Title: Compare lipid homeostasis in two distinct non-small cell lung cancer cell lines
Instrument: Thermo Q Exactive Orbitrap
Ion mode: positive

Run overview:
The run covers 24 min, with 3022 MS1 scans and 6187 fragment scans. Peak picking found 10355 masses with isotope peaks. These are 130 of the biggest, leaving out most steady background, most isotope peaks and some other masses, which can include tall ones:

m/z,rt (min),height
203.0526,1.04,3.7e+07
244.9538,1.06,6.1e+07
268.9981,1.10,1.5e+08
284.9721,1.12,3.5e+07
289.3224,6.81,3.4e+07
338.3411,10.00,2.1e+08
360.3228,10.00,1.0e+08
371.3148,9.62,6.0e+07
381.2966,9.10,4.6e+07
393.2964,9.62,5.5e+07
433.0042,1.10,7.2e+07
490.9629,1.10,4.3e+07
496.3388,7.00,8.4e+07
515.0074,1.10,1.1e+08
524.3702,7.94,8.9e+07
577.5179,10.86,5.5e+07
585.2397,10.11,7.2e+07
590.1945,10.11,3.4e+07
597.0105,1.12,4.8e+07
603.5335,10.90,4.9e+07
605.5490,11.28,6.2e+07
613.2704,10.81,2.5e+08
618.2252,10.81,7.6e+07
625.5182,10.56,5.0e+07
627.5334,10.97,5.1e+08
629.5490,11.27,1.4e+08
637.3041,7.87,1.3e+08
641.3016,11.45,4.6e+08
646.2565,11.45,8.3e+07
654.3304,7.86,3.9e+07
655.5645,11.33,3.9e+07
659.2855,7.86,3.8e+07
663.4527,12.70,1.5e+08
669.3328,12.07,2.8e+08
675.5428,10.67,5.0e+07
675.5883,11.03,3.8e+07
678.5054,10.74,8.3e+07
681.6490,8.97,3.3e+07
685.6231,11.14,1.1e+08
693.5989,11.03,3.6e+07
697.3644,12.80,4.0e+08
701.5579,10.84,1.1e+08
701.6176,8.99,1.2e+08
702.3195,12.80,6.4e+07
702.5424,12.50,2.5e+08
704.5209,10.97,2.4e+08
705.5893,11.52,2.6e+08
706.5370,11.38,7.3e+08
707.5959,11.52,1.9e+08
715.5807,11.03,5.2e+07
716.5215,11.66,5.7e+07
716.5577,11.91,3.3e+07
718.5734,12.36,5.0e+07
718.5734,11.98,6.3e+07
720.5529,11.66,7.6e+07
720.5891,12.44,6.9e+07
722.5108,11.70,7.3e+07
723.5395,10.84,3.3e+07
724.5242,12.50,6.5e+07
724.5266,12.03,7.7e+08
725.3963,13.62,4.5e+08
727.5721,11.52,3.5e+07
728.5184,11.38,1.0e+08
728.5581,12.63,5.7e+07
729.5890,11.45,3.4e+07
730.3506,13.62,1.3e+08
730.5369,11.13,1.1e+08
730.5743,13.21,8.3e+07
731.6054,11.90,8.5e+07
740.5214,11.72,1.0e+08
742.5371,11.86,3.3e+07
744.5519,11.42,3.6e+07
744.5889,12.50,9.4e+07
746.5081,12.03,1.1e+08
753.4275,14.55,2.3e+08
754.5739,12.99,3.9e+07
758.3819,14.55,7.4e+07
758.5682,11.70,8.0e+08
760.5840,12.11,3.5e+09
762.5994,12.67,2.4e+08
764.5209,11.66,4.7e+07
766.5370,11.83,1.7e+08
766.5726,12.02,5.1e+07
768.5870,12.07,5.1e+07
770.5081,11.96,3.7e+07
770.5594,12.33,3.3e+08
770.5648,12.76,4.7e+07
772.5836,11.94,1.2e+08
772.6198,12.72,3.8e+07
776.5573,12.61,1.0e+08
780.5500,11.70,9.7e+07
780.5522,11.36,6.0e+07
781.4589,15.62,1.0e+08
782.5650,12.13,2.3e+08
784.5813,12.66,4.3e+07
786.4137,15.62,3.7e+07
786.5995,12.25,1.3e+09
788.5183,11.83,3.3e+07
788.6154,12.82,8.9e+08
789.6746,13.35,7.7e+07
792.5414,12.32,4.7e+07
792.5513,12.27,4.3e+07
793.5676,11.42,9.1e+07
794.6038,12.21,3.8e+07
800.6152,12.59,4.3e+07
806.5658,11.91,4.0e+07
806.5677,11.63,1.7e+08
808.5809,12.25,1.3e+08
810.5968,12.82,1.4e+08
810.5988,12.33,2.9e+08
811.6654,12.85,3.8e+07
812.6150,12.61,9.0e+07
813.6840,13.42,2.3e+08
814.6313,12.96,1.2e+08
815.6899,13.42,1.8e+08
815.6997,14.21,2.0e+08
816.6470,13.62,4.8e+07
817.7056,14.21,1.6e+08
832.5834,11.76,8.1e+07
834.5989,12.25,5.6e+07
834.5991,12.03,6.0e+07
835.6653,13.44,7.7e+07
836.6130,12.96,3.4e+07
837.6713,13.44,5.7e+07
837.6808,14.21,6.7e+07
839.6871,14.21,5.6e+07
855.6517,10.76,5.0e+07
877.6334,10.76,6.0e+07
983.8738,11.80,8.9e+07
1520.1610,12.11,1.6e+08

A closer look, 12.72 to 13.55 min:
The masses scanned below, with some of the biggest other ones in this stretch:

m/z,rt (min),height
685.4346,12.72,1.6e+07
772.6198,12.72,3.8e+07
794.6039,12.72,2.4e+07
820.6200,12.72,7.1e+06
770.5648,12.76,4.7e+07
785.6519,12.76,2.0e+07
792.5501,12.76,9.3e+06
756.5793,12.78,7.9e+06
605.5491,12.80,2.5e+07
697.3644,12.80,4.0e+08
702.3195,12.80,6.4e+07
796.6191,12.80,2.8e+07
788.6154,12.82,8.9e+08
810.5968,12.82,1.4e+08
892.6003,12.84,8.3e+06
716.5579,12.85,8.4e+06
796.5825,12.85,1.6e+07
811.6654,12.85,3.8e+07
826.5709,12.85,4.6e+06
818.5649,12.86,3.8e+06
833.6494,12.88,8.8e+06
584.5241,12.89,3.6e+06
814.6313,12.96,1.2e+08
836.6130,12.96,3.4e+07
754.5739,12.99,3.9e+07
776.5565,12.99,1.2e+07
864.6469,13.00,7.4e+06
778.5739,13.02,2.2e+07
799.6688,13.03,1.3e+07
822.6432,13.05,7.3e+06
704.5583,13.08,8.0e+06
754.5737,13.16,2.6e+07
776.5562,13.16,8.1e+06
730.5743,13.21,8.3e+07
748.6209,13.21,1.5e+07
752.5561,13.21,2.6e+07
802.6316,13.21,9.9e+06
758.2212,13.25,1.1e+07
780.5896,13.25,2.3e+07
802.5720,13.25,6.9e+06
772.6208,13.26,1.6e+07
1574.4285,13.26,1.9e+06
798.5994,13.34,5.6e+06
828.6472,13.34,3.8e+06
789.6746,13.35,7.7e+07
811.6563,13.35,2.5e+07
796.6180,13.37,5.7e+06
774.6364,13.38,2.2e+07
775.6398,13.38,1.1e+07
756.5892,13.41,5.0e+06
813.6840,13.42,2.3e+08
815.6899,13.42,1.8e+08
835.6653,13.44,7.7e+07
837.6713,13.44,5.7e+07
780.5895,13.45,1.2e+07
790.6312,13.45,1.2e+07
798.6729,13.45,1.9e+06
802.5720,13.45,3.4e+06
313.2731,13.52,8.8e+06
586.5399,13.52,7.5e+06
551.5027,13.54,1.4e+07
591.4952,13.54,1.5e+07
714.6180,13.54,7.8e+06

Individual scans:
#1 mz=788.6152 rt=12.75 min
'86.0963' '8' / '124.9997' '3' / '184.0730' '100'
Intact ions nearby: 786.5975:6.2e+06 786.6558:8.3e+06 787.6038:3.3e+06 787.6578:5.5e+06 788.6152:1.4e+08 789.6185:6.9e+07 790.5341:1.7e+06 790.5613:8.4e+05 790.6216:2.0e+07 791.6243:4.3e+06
Lipid PC 36:1 (C44H86NO8P, [M+H]+); chains and positions are not fixed.
Fragment ions:
  86.0963: C5H12N+
  184.0730: C5H15NO4P+

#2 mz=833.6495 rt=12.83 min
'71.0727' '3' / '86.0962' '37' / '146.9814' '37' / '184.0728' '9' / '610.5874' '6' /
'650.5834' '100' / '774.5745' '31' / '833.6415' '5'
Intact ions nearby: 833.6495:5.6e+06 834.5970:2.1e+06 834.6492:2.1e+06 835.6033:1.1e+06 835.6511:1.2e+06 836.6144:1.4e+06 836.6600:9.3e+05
C47H91N2NaO6P+; most likely C47H91N2O6P as [M+Na]+. No structure assigned. Class: Sphingolipids.
Fragment ions:
  86.0962: C5H12N+
  146.9814: C2H5NaO4P+
  610.5874: C40H77NNaO+
  774.5745: C44H82NNaO6P+ (C3H9N lost)
  833.6415: precursor

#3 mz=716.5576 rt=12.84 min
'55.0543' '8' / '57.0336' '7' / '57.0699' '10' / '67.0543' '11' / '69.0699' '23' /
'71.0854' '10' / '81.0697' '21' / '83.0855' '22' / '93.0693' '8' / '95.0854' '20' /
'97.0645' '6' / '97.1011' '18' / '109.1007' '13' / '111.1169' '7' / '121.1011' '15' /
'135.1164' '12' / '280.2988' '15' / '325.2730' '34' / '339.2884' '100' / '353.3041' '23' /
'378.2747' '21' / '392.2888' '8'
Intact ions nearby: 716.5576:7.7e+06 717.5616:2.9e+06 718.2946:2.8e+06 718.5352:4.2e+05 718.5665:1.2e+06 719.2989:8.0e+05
C40H79NO7P+; most likely C40H78NO7P as [M+H]+. No structure assigned. Class: Glycerophospholipids.
Fragment ions:
  55.0543: C4H7+
  57.0336: C3H5O+
  57.0699: C4H9+
  67.0543: C5H7+
  69.0699: C5H9+
  71.0854: C5H11+
  81.0697: C6H9+
  83.0855: C6H11+
  93.0693: C7H9+
  95.0854: C7H11+
  97.0645: C6H9O+
  97.1011: C7H13+
  109.1007: C8H13+
  111.1169: C8H15+
  121.1011: C9H13+
  135.1164: C10H15+
  280.2988: C19H38N+
  325.2730: C20H37O3+
  339.2884: C21H39O3+
  353.3041: C22H41O3+
  378.2747: C19H41NO4P+

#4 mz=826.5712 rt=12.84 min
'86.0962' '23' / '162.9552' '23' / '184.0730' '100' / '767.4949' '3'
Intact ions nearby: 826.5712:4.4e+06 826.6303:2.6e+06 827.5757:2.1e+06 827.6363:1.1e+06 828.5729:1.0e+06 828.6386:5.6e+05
Appears at about the same time as scan 1, and the two masses fit one molecule, C44H86NO8P, as [M+H]+ there and [M+K]+ here. From this scan alone: Composition C47H82NNaO7P+; not identified further. Class: Glycerophospholipids. Another ion of the same compound would help confirm this.
Fragment ions:
  86.0962: C5H12N+

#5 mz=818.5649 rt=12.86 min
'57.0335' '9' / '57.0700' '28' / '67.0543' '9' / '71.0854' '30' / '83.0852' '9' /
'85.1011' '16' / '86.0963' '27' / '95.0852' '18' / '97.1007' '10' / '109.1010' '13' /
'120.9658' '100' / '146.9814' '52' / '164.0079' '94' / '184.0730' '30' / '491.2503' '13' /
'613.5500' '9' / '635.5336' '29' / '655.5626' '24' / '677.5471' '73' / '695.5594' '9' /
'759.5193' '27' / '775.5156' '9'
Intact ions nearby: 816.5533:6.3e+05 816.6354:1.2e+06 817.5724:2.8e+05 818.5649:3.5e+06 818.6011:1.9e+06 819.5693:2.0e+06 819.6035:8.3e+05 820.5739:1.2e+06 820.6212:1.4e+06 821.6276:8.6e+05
Tentative composition C45H82NNaO8P+.
Fragment ions:
  57.0335: C3H5O+
  57.0700: C4H9+
  67.0543: C5H7+
  71.0854: C5H11+
  83.0852: C6H11+
  85.1011: C6H13+
  86.0963: C5H12N+
  95.0852: C7H11+
  97.1007: C7H13+
  109.1010: C8H13+
  146.9814: C2H5NaO4P+
  164.0079: C2H8NNaO4P+
  613.5500: C39H74NaO3+

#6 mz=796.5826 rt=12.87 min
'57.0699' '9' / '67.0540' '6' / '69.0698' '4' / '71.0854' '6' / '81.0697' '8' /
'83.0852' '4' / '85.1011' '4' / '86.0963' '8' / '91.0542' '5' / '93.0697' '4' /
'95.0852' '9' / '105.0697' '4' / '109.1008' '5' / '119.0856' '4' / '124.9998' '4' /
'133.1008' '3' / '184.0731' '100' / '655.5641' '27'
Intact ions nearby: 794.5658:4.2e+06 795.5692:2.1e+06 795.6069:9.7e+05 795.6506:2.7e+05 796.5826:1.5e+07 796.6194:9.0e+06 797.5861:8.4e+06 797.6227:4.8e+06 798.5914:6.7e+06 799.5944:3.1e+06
Composition C45H83NO8P+; not identified further. Class: Glycerophospholipids.
Fragment ions:
  57.0699: C4H9+
  67.0540: C5H7+
  69.0698: C5H9+
  71.0854: C5H11+
  81.0697: C6H9+
  83.0852: C6H11+
  85.1011: C6H13+
  86.0963: C5H12N+
  91.0542: C7H7+
  93.0697: C7H9+
  95.0852: C7H11+
  105.0697: C8H9+
  109.1008: C8H13+
  124.9998: C2H6O4P+
  184.0731: C5H15NO4P+
  655.5641: C43H75O4+

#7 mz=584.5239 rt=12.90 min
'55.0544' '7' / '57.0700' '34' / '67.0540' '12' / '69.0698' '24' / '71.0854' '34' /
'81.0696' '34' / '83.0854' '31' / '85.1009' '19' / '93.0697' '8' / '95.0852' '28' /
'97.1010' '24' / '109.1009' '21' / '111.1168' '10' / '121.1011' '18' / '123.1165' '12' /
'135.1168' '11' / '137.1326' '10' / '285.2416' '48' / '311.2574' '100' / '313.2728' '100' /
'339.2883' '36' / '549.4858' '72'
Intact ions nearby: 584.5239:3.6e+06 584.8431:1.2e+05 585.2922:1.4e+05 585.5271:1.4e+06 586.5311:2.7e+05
Lipid: DG 32:1 (C35H66O5, [M+NH4]+). Sum composition; the individual chains are not resolved.
Fragment ions:
  55.0544: C4H7+
  57.0700: C4H9+
  67.0540: C5H7+
  69.0698: C5H9+
  71.0854: C5H11+
  81.0696: C6H9+
  83.0854: C6H11+
  85.1009: C6H13+
  93.0697: C7H9+
  95.0852: C7H11+
  97.1010: C7H13+
  109.1009: C8H13+
  111.1168: C8H15+
  121.1011: C9H13+
  123.1165: C9H15+
  135.1168: C10H15+
  137.1326: C10H17+
  285.2416: C17H33O3+
  311.2574: C19H35O3+
  313.2728: C19H37O3+
  339.2883: C21H39O3+
  549.4858: C35H65O4+ (H2O + NH3 lost)

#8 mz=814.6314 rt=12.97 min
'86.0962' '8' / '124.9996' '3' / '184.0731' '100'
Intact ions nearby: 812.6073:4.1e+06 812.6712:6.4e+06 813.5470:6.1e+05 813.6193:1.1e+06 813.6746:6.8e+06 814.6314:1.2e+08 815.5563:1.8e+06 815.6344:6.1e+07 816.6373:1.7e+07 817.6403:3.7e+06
C46H89NO8P+; most likely C46H88NO8P as [M+H]+. No structure assigned.
Fragment ions:
  86.0962: C5H12N+
  184.0731: C5H15NO4P+

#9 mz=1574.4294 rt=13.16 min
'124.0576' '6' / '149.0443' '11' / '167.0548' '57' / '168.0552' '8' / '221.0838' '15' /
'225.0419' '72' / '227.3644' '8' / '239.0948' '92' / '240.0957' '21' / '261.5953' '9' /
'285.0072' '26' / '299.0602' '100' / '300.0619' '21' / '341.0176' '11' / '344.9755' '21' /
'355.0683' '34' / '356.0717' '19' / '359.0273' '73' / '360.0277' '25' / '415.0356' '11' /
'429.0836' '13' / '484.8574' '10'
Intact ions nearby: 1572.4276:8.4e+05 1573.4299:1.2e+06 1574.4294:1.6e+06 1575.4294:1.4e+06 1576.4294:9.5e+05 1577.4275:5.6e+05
Reads as siloxane background ion.

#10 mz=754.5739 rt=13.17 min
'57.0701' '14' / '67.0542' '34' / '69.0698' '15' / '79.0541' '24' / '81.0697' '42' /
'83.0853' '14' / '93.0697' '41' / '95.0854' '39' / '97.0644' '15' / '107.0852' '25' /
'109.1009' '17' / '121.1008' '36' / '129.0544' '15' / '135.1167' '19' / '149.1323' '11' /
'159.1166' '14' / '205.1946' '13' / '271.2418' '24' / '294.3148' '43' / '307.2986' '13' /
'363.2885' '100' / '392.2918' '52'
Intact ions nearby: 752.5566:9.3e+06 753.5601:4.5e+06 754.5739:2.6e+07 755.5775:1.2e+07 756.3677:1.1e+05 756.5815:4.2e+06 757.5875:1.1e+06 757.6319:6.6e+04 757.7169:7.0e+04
Composition C43H81NO7P+; not identified further. Class: Glycerophospholipids.
Fragment ions:
  57.0701: C4H9+
  67.0542: C5H7+
  69.0698: C5H9+
  79.0541: C6H7+
  81.0697: C6H9+
  83.0853: C6H11+
  93.0697: C7H9+
  95.0854: C7H11+
  97.0644: C6H9O+
  107.0852: C8H11+
  109.1009: C8H13+
  121.1008: C9H13+
  129.0544: C6H9O3+
  135.1167: C10H15+
  149.1323: C11H17+
  159.1166: C12H15+
  205.1946: C15H25+
  271.2418: C20H31+
  294.3148: C20H40N+
  307.2986: C21H39O+
  363.2885: C23H39O3+
  392.2918: C20H43NO4P+

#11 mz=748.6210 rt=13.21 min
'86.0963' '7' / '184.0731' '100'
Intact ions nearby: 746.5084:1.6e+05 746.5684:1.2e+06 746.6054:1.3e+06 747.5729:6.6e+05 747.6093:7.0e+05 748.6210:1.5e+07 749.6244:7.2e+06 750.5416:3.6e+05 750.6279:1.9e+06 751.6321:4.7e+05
[M+H]+ of PC O-34:0, C42H86NO7P (rule-based lipid annotation). Only the total of carbons and double bonds is known.
Fragment ions:
  86.0963: C5H12N+
  184.0731: C5H15NO4P+

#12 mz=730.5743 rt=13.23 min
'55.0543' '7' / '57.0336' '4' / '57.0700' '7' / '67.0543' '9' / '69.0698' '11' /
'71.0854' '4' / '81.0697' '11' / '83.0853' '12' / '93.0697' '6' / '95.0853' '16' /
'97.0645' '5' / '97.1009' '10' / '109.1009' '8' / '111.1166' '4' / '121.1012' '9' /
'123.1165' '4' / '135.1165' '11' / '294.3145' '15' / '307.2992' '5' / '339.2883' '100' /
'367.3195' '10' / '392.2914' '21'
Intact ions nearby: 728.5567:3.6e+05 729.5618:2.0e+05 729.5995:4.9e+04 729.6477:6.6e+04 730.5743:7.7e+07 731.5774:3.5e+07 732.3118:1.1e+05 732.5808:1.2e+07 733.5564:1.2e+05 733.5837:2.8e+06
Composition C41H81NO7P+; not identified further.
Fragment ions:
  55.0543: C4H7+
  57.0336: C3H5O+
  57.0700: C4H9+
  67.0543: C5H7+
  69.0698: C5H9+
  71.0854: C5H11+
  81.0697: C6H9+
  83.0853: C6H11+
  93.0697: C7H9+
  95.0853: C7H11+
  97.0645: C6H9O+
  97.1009: C7H13+
  109.1009: C8H13+
  111.1166: C8H15+
  121.1012: C9H13+
  135.1165: C10H15+
  294.3145: C20H40N+
  307.2992: C21H39O+
  339.2883: C21H39O3+
  367.3195: C23H43O3+
  392.2914: C20H43NO4P+

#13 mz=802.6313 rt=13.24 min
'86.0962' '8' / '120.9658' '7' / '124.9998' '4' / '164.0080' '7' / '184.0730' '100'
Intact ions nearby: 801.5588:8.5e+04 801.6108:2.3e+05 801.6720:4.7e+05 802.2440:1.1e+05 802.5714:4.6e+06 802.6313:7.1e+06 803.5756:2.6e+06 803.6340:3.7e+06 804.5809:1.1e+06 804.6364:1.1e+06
[M+H]+ of PC 37:1, C45H88NO8P (rule-based lipid annotation). Only the total of carbons and double bonds is known.
Fragment ions:
  86.0962: C5H12N+
  184.0730: C5H15NO4P+

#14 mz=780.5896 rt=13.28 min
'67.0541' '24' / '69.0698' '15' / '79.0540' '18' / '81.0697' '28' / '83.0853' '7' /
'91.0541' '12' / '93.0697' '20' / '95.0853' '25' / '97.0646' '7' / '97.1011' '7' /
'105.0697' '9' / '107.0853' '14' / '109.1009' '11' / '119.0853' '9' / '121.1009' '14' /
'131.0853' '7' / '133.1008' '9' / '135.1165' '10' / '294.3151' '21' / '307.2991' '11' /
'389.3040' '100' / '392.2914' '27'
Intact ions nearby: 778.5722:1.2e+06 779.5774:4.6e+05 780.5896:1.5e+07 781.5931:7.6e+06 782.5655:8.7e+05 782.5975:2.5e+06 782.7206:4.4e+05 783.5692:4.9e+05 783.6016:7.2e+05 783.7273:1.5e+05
Composition C45H83NO7P+; not identified further. Class: Glycerophospholipids.
Fragment ions:
  67.0541: C5H7+
  69.0698: C5H9+
  79.0540: C6H7+
  81.0697: C6H9+
  83.0853: C6H11+
  91.0541: C7H7+
  93.0697: C7H9+
  95.0853: C7H11+
  97.0646: C6H9O+
  97.1011: C7H13+
  105.0697: C8H9+
  107.0853: C8H11+
  109.1009: C8H13+
  119.0853: C9H11+
  121.1009: C9H13+
  131.0853: C10H11+
  133.1008: C10H13+
  135.1165: C10H15+
  294.3151: C20H40N+
  307.2991: C21H39O+
  389.3040: C25H41O3+
  392.2914: C20H43NO4P+

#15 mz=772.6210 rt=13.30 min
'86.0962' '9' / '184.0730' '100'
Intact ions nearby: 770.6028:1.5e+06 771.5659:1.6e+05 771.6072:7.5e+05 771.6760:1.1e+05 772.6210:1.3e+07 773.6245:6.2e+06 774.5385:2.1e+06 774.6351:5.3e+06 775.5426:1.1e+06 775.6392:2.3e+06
Lipid PC O-36:2 (C44H86NO7P, [M+H]+); chains and positions are not fixed.
Fragment ions:
  86.0962: C5H12N+
  184.0730: C5H15NO4P+

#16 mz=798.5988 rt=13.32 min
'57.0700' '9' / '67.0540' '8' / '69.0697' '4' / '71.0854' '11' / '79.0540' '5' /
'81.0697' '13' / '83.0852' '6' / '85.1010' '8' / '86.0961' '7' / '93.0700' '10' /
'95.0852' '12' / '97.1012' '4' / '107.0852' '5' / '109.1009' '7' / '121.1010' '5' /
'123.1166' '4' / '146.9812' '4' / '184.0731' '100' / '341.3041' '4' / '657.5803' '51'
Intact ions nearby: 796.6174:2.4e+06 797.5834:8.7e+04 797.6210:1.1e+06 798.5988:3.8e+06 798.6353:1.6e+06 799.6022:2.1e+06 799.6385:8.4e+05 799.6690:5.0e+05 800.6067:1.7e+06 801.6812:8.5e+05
Composition C45H85NO8P+; not identified further.
Fragment ions:
  57.0700: C4H9+
  67.0540: C5H7+
  71.0854: C5H11+
  79.0540: C6H7+
  81.0697: C6H9+
  83.0852: C6H11+
  85.1010: C6H13+
  86.0961: C5H12N+
  93.0700: C7H9+
  95.0852: C7H11+
  107.0852: C8H11+
  109.1009: C8H13+
  121.1010: C9H13+
  123.1166: C9H15+
  184.0731: C5H15NO4P+
  657.5803: C43H77O4+

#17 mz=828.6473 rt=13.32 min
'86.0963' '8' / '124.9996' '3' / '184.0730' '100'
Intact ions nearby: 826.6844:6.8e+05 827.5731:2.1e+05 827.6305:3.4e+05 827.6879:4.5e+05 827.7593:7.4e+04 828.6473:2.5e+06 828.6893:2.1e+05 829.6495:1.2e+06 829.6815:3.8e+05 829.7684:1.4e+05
Composition C47H91NO8P+; not identified further. Class: Glycerophospholipids.
Fragment ions:
  86.0963: C5H12N+
  184.0730: C5H15NO4P+

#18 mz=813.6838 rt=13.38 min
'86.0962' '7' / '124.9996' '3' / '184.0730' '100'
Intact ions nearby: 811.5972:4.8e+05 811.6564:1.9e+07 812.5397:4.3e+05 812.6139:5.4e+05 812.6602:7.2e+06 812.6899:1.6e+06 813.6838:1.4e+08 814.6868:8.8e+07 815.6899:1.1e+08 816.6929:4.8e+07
SM 42:2;O2, C47H93N2O6P, [M+H]+; sphingomyelin by its class-specific fragments. Sum composition; the individual chains are not resolved.
Fragment ions:
  86.0962: C5H12N+
  184.0730: C5H15NO4P+

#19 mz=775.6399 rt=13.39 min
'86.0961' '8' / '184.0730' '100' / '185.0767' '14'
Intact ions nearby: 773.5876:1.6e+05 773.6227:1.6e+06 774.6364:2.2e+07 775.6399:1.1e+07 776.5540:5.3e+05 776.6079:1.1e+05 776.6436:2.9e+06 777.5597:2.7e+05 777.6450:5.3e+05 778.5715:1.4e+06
Lipid PC O-36:1 (C44H88NO7P, [M+H]+); chains and positions are not fixed. What was isolated is the M+1 isotope of that ion.

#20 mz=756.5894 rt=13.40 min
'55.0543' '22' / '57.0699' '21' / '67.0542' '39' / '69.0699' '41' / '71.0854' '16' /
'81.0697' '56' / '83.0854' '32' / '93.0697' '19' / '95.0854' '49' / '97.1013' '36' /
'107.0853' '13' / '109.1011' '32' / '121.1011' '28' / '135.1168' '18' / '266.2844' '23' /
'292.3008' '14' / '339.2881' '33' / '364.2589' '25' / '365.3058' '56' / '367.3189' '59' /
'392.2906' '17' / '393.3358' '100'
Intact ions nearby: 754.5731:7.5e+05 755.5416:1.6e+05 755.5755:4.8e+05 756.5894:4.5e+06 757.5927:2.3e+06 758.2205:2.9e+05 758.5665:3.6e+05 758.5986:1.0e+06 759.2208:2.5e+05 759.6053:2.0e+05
Composition C43H83NO7P+; not identified further. Class: Glycerophospholipids.
Fragment ions:
  55.0543: C4H7+
  57.0699: C4H9+
  67.0542: C5H7+
  69.0699: C5H9+
  71.0854: C5H11+
  81.0697: C6H9+
  83.0854: C6H11+
  93.0697: C7H9+
  95.0854: C7H11+
  97.1013: C7H13+
  107.0853: C8H11+
  109.1011: C8H13+
  121.1011: C9H13+
  135.1168: C10H15+
  266.2844: C18H36N+
  339.2881: C21H39O3+
  364.2589: C22H36O4+•
  367.3189: C23H43O3+
  392.2906: C20H43NO4P+
  393.3358: C25H45O3+

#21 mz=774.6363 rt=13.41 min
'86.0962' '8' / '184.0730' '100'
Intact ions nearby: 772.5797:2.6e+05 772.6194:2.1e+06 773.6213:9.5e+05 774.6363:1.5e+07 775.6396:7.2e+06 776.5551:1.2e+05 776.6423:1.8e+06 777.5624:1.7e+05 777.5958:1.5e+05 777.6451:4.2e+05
[M+H]+ of PC O-36:1, C44H88NO7P (rule-based lipid annotation). Only the total of carbons and double bonds is known.
Fragment ions:
  86.0962: C5H12N+
  184.0730: C5H15NO4P+

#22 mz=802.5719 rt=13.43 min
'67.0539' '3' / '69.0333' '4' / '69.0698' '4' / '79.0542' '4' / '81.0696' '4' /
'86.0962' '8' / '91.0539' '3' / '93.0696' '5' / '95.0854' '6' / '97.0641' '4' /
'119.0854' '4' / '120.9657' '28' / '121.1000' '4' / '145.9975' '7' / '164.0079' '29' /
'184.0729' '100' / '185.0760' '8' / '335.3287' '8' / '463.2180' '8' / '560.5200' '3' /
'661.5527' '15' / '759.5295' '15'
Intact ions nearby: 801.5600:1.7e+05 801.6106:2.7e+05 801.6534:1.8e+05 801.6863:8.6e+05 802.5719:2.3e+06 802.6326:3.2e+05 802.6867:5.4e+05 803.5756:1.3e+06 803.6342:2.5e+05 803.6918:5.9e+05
Tentative composition C45H82NNaO7P+. Another ion of the same compound would help confirm this.
Fragment ions:
  69.0333: C4H5O+
  69.0698: C5H9+
  86.0962: C5H12N+
  93.0696: C7H9+
  95.0854: C7H11+
  119.0854: C9H11+
  145.9975: C2H6NNaO3P+
  164.0079: C2H8NNaO4P+
  335.3287: C21H44NaO+
  759.5295: C43H77NaO7P+ (C2H5N lost)

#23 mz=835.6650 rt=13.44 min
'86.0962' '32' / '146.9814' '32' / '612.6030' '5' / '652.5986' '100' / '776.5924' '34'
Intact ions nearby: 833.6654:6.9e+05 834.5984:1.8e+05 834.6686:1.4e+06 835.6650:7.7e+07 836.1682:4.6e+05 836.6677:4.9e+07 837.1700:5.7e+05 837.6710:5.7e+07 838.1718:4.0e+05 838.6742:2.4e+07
Comes out with scan 18, and together they fit one molecule, C47H93N2O6P, as [M+H]+ there and [M+Na]+ here. Lipid SM 42:2;O2 (C47H93N2O6P, [M+Na]+); chains and positions are not fixed.
Fragment ions:
  86.0962: C5H12N+
  146.9814: C2H5NaO4P+
  612.6030: C40H79NNaO+
  652.5986: C42H79NNaO2+
  776.5924: C44H84NNaO6P+ (C3H9N lost)

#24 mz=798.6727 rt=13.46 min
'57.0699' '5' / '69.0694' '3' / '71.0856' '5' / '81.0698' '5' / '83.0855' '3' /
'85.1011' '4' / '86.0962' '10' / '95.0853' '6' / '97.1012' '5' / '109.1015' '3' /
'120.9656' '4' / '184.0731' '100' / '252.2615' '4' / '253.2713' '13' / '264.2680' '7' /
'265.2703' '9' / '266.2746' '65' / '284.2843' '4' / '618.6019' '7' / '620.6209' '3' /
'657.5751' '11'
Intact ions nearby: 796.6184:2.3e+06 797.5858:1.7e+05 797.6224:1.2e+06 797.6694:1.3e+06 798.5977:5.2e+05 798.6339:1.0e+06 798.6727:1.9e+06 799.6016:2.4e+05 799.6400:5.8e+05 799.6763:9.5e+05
Fragments with one fitting formula: 95.0853 C7H11+, 86.0962 C5H12N+, 71.0856 C5H11+, 57.0699 C4H9+.

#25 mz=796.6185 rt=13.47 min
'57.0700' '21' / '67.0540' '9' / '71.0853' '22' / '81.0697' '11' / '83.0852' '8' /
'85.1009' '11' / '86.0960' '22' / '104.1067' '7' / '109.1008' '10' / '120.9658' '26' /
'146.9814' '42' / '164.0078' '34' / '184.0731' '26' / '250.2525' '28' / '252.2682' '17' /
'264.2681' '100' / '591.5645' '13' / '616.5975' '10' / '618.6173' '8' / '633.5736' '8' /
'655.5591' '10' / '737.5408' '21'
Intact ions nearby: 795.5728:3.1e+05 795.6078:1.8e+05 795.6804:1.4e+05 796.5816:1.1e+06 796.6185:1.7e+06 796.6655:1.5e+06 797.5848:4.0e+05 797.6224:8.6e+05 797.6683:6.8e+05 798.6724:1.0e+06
Appears at about the same time as scan 21, and the two masses fit one molecule, C44H88NO7P, as [M+H]+ there and [M+Na]+ here. Lipid PC O-36:1 (C44H88NO7P, [M+Na]+); chains and positions are not fixed. Another ion of the same compound would help confirm this.
Fragment ions:
  57.0700: C4H9+
  67.0540: C5H7+
  71.0853: C5H11+
  81.0697: C6H9+
  83.0852: C6H11+
  85.1009: C6H13+
  86.0960: C5H12N+
  104.1067: C5H14NO+
  109.1008: C8H13+
  146.9814: C2H5NaO4P+
  164.0078: C2H8NNaO4P+
  250.2525: C17H32N+
  252.2682: C17H34N+
  264.2681: C18H34N+
  616.5975: C39H79NNaO2+
  618.6173: C41H80NO2+

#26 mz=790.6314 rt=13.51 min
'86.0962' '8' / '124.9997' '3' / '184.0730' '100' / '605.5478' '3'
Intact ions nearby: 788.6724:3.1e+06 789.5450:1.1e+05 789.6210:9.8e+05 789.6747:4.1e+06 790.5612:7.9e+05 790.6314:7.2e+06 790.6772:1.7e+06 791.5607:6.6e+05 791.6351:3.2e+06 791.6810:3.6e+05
Lipid: PC 36:0 (C44H88NO8P, [M+H]+). Only the total of carbons and double bonds is known.
Fragment ions:
  86.0962: C5H12N+
  184.0730: C5H15NO4P+

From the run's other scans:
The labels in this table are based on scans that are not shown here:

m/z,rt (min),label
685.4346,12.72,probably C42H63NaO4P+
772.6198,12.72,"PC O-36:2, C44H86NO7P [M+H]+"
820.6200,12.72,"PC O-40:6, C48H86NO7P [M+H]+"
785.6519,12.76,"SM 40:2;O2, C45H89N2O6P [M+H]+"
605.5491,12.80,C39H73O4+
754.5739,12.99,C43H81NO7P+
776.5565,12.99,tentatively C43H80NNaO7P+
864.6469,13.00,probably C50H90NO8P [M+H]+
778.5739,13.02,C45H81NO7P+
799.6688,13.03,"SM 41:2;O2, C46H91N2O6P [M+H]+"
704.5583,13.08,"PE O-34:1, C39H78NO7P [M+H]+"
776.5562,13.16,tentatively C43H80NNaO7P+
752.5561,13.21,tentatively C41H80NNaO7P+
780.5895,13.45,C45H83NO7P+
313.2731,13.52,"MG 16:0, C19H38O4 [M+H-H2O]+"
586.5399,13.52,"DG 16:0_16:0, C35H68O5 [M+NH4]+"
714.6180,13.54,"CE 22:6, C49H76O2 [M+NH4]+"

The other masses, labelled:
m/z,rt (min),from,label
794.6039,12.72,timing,probably [M+Na]+ of the molecule that gives 772.6198 (PC O-36:2)
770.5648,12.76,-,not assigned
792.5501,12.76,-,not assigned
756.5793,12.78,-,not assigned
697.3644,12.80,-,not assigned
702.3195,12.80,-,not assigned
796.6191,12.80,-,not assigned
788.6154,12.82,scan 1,"PC 36:1, C44H86NO8P [M+H]+"
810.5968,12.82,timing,probably [M+Na]+ of the molecule that gives 788.6154 (PC 36:1)
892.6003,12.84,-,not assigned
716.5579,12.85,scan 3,probably C40H78NO7P [M+H]+
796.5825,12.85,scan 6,C45H83NO8P+
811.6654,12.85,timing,probably [M+H]+ of the molecule that gives 833.6494 (C47H91N2O6P)
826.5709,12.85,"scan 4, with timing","probably C47H82NNaO7P+, though it may just be [M+K]+ of the molecule that gives 788.6154 (PC 36:1)"
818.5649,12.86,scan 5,tentatively C45H82NNaO8P+
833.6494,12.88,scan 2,probably C47H91N2O6P [M+Na]+
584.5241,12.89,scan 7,"DG 32:1, C35H66O5 [M+NH4]+"
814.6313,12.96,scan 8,probably C46H88NO8P [M+H]+
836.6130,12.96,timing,probably [M+Na]+ of the molecule that gives 814.6313 (C46H88NO8P)
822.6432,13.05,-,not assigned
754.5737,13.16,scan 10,C43H81NO7P+
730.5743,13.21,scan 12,C41H81NO7P+
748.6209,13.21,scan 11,"PC O-34:0, C42H86NO7P [M+H]+"
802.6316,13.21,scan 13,"PC 37:1, C45H88NO8P [M+H]+"
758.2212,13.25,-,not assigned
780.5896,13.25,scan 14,C45H83NO7P+
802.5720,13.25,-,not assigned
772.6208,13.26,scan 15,"PC O-36:2, C44H86NO7P [M+H]+"
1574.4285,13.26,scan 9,probably a siloxane background ion
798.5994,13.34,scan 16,C45H85NO8P+
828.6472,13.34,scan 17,C47H91NO8P+
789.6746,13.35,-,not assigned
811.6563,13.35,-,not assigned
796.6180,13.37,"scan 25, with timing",probably [M+Na]+ of the molecule that gives 774.6364 (PC O-36:1)
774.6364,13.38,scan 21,"PC O-36:1, C44H88NO7P [M+H]+"
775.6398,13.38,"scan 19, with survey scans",probably an isotope peak of 774.6364
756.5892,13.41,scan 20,C43H83NO7P+
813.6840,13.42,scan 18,"SM 42:2;O2, C47H93N2O6P [M+H]+"
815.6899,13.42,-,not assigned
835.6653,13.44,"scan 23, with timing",probably [M+Na]+ of the molecule that gives 813.6840 (SM 42:2;O2)
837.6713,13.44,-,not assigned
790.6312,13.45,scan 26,"PC 36:0, C44H88NO8P [M+H]+"
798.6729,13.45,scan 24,not assigned
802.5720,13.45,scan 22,tentatively C45H82NNaO7P+
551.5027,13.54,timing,probably [M+H-H2O]+ of the molecule that gives 586.5399 (DG 16:0_16:0)
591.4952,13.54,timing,probably [M+Na]+ of the molecule that gives 586.5399 (DG 16:0_16:0)

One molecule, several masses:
- At 12.72 min, 2 masses probably come from one molecule, PC O-36:2 (C44H86NO7P): 772.6198 [M+H]+ and 794.6039 [M+Na]+.
- At 12.82 min, 2 masses probably come from one molecule, PC 36:1 (C44H86NO8P): 788.6154 [M+H]+ and 810.5968 [M+Na]+.
- At 12.88 min, 2 masses probably come from one molecule, C47H91N2O6P: 833.6494 [M+Na]+ and 811.6654 [M+H]+.
- At 12.96 min, 2 masses probably come from one molecule, C46H88NO8P: 814.6313 [M+H]+ and 836.6130 [M+Na]+.
- At 13.38 min, 2 masses probably come from one molecule, PC O-36:1 (C44H88NO7P): 774.6364 [M+H]+ and 796.6180 [M+Na]+.
- At 13.42 min, 2 masses probably come from one molecule, SM 42:2;O2 (C47H93N2O6P): 813.6840 [M+H]+ and 835.6653 [M+Na]+.
- At 13.52 min, 3 masses probably come from one molecule, DG 16:0_16:0 (C35H68O5): 586.5399 [M+NH4]+, 591.4952 [M+Na]+ and 551.5027 [M+H-H2O]+.